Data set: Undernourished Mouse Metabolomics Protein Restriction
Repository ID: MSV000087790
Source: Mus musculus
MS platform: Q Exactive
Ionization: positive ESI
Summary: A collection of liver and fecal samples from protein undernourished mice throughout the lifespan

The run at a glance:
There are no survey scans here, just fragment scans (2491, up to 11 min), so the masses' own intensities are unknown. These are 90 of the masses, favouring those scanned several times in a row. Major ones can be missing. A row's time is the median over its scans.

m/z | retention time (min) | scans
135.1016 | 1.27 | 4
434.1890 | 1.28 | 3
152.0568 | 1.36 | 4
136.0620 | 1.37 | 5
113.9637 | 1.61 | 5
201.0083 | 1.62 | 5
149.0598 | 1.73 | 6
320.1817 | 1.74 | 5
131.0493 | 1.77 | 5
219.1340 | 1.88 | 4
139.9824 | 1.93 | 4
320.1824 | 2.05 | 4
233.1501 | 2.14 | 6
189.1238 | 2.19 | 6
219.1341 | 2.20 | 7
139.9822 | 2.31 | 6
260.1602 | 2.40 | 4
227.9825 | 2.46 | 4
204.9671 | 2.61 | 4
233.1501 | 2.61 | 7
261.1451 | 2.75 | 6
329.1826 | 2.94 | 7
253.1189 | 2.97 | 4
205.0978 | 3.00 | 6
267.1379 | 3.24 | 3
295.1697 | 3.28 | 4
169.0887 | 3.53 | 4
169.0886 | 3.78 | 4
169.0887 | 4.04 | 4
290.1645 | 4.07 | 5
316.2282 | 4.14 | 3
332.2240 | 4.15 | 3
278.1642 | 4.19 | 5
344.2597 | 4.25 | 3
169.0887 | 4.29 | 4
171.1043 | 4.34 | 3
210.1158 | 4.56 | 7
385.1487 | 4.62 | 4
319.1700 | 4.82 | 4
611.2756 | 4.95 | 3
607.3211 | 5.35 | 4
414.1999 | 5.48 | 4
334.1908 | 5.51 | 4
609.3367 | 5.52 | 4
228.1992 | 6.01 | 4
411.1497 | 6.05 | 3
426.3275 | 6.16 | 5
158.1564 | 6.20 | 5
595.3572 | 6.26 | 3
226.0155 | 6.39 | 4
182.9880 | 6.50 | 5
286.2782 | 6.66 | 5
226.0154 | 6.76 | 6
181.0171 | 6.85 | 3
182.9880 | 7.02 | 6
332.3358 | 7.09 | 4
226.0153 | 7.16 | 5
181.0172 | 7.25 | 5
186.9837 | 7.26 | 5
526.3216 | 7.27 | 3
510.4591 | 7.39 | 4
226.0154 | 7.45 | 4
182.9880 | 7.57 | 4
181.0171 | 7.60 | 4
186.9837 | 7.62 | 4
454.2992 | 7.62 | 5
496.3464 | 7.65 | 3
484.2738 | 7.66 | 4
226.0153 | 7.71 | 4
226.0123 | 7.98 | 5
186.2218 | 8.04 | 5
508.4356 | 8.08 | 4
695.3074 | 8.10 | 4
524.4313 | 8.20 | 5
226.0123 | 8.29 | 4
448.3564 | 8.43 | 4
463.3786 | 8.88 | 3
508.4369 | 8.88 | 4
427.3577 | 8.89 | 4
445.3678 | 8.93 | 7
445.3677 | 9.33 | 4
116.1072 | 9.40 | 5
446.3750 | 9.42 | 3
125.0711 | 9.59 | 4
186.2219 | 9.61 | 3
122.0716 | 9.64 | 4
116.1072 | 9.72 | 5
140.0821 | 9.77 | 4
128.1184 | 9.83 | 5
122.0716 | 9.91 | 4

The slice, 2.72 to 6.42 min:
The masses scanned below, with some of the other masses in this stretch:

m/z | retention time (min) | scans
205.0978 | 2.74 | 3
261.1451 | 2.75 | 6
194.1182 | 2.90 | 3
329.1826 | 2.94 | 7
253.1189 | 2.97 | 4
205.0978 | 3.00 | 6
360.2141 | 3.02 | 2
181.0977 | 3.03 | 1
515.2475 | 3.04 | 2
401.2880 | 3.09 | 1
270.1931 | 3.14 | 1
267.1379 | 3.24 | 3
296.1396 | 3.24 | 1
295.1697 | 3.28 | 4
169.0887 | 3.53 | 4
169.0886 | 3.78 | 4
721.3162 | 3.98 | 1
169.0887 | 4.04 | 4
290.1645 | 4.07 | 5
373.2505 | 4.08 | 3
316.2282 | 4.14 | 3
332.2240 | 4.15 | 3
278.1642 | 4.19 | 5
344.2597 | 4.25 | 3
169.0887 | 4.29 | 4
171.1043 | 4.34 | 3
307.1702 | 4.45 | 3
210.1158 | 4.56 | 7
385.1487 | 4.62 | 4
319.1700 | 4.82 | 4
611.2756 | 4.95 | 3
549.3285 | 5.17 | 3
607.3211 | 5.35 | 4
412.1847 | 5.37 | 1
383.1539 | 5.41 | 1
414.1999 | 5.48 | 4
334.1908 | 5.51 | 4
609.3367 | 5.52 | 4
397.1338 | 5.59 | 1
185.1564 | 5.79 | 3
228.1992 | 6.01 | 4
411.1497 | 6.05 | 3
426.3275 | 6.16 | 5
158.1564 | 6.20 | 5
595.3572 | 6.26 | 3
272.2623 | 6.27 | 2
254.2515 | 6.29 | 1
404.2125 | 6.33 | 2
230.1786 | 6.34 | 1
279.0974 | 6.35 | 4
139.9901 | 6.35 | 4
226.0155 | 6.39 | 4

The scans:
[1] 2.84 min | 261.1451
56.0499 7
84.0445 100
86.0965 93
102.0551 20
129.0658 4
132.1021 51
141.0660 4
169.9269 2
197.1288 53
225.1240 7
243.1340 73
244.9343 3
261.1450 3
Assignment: Ion C11H21N2O5+, likely [M+H]+ of C11H20N2O5; structure open.
Ranked candidates for C11H20N2O5 [M+H]+:
  glutamylisoleucine, CCC(C)C(NC(=O)C(N)CCC(=O)O)C(=O)O (0.43)
  Glu-Leu, CC(C)CC(NC(=O)C(N)CCC(=O)O)C(=O)O (0.03)
  gamma-Glu-Ile, CCC(C)C(NC(=O)CCC(N)C(=O)O)C(=O)O (0.03)
  other (0.51)
Peak formulas, by exact mass:
  261.1450: C11H21N2O5+ (precursor)
  243.1340: C11H19N2O4+ (loss of H2O)
  225.1240: C11H17N2O3+ (loss of 2 H2O)
  197.1288: C10H17N2O2+ (loss of CH2O2 + H2O)
  141.0660: C6H9N2O2+
  132.1021: C6H14NO2+
  129.0658: C5H9N2O2+
  102.0551: C4H8NO2+
  86.0965: C5H12N+
  84.0445: C4H6NO+
  56.0499: C3H6N+

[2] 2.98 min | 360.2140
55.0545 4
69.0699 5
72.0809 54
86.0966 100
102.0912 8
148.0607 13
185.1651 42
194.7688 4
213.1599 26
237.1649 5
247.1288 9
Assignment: Ion C16H30N3O6+, likely [M+H]+ of C16H29N3O6; structure open.
Ranked candidates for C16H29N3O6 [M+H]+:
  Ile-Val-Glu, CCC(C)C(N)C(=O)NC(C(=O)NC(CCC(=O)O)C(=O)O)C(C)C (0.48)
  Leu-Val-Glu, CC(C)CC(N)C(=O)NC(C(=O)NC(CCC(=O)O)C(=O)O)C(C)C (0.06)
  Val-Ile-Glu, CCC(C)C(NC(=O)C(N)C(C)C)C(=O)NC(CCC(=O)O)C(=O)O (0.04)
  other (0.42)
Peak formulas, by exact mass:
  247.1288: C10H19N2O5+
  213.1599: C11H21N2O2+
  185.1651: C10H21N2O+
  148.0607: C5H10NO4+
  102.0912: C5H12NO+
  86.0966: C5H12N+
  72.0809: C4H10N+
  69.0699: C5H9+
  55.0545: C4H7+

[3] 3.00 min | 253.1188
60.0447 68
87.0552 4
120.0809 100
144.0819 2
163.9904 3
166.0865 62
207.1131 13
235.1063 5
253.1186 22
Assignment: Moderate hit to Ser-phe, NC(CO)C(=O)NC(Cc1ccccc1)C(=O)O; C12H16N2O4 as [M+H]+. The formula is firmer than the structure.
Peak formulas, by exact mass:
  253.1186: C12H17N2O4+ (precursor)
  235.1063: C12H15N2O3+ (loss of H2O)
  207.1131: C11H15N2O2+ (loss of CH2O2)
  166.0865: C9H12NO2+ (loss of C3H5NO2)
  144.0819: C10H10N+
  120.0809: C8H10N+
  87.0552: C3H7N2O+
  60.0447: C2H6NO+

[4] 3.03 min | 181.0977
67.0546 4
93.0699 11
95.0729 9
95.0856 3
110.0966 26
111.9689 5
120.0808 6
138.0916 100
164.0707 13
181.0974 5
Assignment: The ion is C9H13N2O2+.
Peak formulas, by exact mass:
  181.0974: C9H13N2O2+ (precursor)
  164.0707: C9H10NO2+ (loss of NH3)
  138.0916: C8H12NO+ (loss of HNCO)
  120.0808: C8H10N+ (loss of CH3NO2)
  110.0966: C7H12N+ (loss of C2HNO2)
  93.0699: C7H9+ (loss of C2H4N2O2)

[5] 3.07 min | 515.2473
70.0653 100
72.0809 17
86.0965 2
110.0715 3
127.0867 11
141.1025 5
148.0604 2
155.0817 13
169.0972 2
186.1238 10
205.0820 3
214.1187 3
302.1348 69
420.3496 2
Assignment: Ion C21H35N6O9+, likely [M+H]+ of C21H34N6O9; structure open.
Ranked candidates for C21H34N6O9 [M+H]+:
  CC(C)C(NC(=O)C(N)CC(N)=O)C(=O)N1CCCC1C(=O)NCC(=O)NC(CCC(=O)O)C(=O)O (in silico) (0.21)
  other (0.79)
Peak formulas, by exact mass:
  302.1348: C12H20N3O6+
  186.1238: C8H16N3O2+
  155.0817: C7H11N2O2+
  141.1025: C7H13N2O+
  127.0867: C6H11N2O+
  72.0809: C4H10N+
  70.0653: C4H8N+

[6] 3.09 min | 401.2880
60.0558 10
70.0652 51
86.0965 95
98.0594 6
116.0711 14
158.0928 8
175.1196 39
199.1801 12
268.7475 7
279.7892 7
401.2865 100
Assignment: [M+H]+ of C18H36N6O4: isoleucylleucylarginine, CCC(C)C(N)C(=O)NC(CC(C)C)C(=O)NC(CCCN=C(N)N)C(=O)O, or an isomer much like it. Likely class: Polypeptides.
Peak formulas, by exact mass:
  401.2865: C18H37N6O4+ (precursor)
  199.1801: C11H23N2O+
  175.1196: C6H15N4O2+
  158.0928: C6H12N3O2+
  116.0711: C5H10NO2+
  98.0594: C5H8NO+
  86.0965: C5H12N+
  70.0652: C4H8N+

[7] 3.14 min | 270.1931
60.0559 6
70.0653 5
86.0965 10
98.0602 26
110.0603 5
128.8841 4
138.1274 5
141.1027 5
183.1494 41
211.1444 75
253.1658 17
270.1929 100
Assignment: Ion C12H24N5O2+, likely [M+H]+ of C12H23N5O2; structure open.
Ranked candidates for C12H23N5O2 [M+H]+:
  cyclo(L-Leu-Arg), CC(C)CC1NC(=O)C(CCCNC(=N)N)NC1=O (0.44)
  CCC(C)C1NC(=O)C(CCCNC(=N)N)NC1=O (in silico) (0.07)
  other (0.49)
Peak formulas, by exact mass:
  270.1929: C12H24N5O2+ (precursor)
  253.1658: C12H21N4O2+ (loss of NH3)
  211.1444: C11H19N2O2+ (loss of CH5N3)
  183.1494: C10H19N2O+ (loss of C2H5N3O)
  141.1027: C7H13N2O+
  138.1274: C9H16N+
  110.0603: C6H8NO+
  98.0602: C5H8NO+
  86.0965: C5H12N+
  70.0653: C4H8N+

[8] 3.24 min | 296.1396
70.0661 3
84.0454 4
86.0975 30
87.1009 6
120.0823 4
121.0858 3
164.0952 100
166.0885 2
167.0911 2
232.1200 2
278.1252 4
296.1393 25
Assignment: Best formula C17H17N3O2 as [M+H]+; not identified further.
Peak formulas, by exact mass:
  296.1393: C17H18N3O2+ (precursor)
  164.0952: C9H12N2O+•
  86.0975: C5H12N+
  84.0454: C4H6NO+

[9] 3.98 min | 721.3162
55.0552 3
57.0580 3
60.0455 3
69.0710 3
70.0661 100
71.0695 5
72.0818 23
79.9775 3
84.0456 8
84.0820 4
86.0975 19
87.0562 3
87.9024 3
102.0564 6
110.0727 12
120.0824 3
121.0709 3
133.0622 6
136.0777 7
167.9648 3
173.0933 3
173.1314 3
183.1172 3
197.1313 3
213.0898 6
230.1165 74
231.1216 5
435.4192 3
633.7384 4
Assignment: Fragments with one fitting formula: 86.0975 C5H12N+, 84.0456 C4H6NO+, 72.0818 C4H10N+, 70.0661 C4H8N+. Possible markers: 86.0975 (leucine or isoleucine immonium), 70.0661 (proline immonium).

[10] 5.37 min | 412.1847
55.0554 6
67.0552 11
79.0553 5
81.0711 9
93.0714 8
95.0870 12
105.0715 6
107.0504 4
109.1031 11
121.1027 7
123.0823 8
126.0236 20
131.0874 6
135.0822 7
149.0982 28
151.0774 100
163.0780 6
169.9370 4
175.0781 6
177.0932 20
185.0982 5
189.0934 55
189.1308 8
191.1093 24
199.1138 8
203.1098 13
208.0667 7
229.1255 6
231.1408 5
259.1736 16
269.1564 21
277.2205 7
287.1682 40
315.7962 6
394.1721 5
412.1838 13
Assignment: Best formula C20H24F3N3O3 as [M+H]+; not identified further.
Peak formulas, by exact mass:
  412.1838: C20H25F3N3O3+ (precursor)
  394.1721: C20H23F3N3O2+ (loss of H2O)
  269.1564: C15H22FO3+
  231.1408: C12H20FO3+
  203.1098: C13H14FN+•
  191.1093: C9H16FO3+
  189.0934: C9H14FO3+
  177.0932: C8H14FO3+
  151.0774: C6H12FO3+
  149.0982: C7H14FO2+
  135.0822: C6H12FO2+
  131.0874: C7H12FO+
  123.0823: C5H12FO2+
  121.1027: C6H14FO+
  105.0715: C5H10FO+
  93.0714: C4H10FO+
  81.0711: C6H9+
  67.0552: C5H7+
  55.0554: C4H7+

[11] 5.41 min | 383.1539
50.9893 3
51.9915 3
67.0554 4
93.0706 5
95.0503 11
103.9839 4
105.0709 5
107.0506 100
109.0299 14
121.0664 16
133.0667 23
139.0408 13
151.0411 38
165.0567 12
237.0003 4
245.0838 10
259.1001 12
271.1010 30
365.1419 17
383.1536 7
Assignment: Neutral losses: H2O to 365.1419. Ranked ion formulas (unconfirmed): C20H23N4O2S+ 0.51. If right, neutral C20H22N4O2S, [M+H]+. Assuming C20H23N4O2S+: fragment formulas: 365.1419 C20H21N4OS+, 271.1010 C14H15N4S+, 259.1001 C13H15N4S+, 105.0709 C8H9+, 95.0503 C6H7O+, 93.0706 C7H9+.

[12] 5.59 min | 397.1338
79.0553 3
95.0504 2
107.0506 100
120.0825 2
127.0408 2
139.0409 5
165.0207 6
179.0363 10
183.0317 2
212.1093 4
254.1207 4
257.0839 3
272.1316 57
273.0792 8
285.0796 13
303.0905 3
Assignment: Ranked ion formulas (unconfirmed): C19H23ClFN2O4+ 0.36.

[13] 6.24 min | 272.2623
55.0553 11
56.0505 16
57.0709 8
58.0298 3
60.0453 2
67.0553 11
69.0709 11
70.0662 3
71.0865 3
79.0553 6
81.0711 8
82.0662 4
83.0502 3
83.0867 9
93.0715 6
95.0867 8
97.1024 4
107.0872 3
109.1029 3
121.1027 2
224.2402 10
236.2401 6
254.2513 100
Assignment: Neutral losses: H2O to 254.2513. Fragments with one fitting formula: 69.0709 C5H9+, 67.0553 C5H7+, 57.0709 C4H9+, 56.0505 C3H6N+, 55.0553 C4H7+.

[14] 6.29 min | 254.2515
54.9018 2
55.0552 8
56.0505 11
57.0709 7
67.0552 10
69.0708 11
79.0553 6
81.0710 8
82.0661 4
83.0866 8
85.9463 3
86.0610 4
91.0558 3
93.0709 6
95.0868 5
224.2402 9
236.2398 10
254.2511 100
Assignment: Neutral losses: H2O to 236.2398, CH2O to 224.2402.

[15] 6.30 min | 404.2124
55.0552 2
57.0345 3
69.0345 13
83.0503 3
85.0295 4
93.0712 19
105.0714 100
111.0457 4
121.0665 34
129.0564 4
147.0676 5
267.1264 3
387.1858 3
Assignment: Ion formula probably C19H34NO6S+. A better scan would help confirm this. Much of the strong signal is not assigned to this ion.

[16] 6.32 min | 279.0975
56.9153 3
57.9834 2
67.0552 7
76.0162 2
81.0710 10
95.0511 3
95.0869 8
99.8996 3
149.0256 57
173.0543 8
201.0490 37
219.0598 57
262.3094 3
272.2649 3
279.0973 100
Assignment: Neutral losses: C6H6 to 201.0490. Fragments with one fitting formula: 81.0710 C6H9+, 67.0552 C5H7+.

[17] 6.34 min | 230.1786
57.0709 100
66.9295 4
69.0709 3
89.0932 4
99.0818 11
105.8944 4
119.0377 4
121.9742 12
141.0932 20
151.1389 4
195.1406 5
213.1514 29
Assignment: Neutral losses: NH3 to 213.1514.

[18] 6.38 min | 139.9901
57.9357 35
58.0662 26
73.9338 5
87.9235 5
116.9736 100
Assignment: Likely inorganic or metal-containing ion.

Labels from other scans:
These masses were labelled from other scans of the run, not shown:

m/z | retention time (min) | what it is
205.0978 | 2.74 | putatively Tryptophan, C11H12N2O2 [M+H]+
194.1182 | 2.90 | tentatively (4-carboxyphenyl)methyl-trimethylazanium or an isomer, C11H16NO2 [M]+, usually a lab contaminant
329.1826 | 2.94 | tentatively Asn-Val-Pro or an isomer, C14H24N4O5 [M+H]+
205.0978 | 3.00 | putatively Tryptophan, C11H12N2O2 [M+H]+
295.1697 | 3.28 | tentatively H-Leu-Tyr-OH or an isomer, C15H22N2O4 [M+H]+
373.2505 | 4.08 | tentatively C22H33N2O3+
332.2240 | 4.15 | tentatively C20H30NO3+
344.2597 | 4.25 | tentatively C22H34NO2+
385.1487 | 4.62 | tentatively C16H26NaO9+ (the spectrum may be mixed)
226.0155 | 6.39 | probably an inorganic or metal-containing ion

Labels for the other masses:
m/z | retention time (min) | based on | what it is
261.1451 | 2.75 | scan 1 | probably C11H20N2O5 [M+H]+
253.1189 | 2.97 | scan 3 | tentatively Ser-phe or an isomer, C12H16N2O4 [M+H]+
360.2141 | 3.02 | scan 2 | probably C16H29N3O6 [M+H]+
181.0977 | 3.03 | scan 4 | C9H13N2O2+
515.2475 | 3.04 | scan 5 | probably C21H34N6O9 [M+H]+
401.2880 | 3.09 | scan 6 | isoleucylleucylarginine or an isomer, C18H36N6O4 [M+H]+
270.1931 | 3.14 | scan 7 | probably C12H23N5O2 [M+H]+
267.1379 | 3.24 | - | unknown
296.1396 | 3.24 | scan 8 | probably C17H17N3O2 [M+H]+
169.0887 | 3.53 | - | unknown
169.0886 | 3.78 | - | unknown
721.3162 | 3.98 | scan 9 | unknown
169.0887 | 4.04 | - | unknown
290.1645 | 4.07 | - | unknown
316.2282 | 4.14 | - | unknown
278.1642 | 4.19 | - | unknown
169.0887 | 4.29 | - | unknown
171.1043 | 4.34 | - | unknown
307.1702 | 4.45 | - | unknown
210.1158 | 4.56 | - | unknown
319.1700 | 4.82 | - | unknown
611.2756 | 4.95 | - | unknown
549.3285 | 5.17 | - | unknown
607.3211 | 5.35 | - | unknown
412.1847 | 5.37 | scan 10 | probably C20H24F3N3O3 [M+H]+
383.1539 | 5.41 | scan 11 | unknown
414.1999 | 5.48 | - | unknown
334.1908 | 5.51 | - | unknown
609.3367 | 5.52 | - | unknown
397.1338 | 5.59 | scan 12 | unknown
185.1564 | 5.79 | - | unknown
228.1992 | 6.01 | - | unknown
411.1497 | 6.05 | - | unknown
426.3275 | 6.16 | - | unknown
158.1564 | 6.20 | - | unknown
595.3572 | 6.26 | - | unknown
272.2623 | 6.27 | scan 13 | unknown
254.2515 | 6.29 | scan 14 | unknown
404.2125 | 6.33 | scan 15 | tentatively C19H34NO6S+ (the spectrum may be mixed)
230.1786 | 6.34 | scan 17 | unknown
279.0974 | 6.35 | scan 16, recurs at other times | unknown (perhaps background, or a peak's tail)
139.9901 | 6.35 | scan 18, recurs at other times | probably an inorganic or metal-containing ion (perhaps background, or a peak's tail)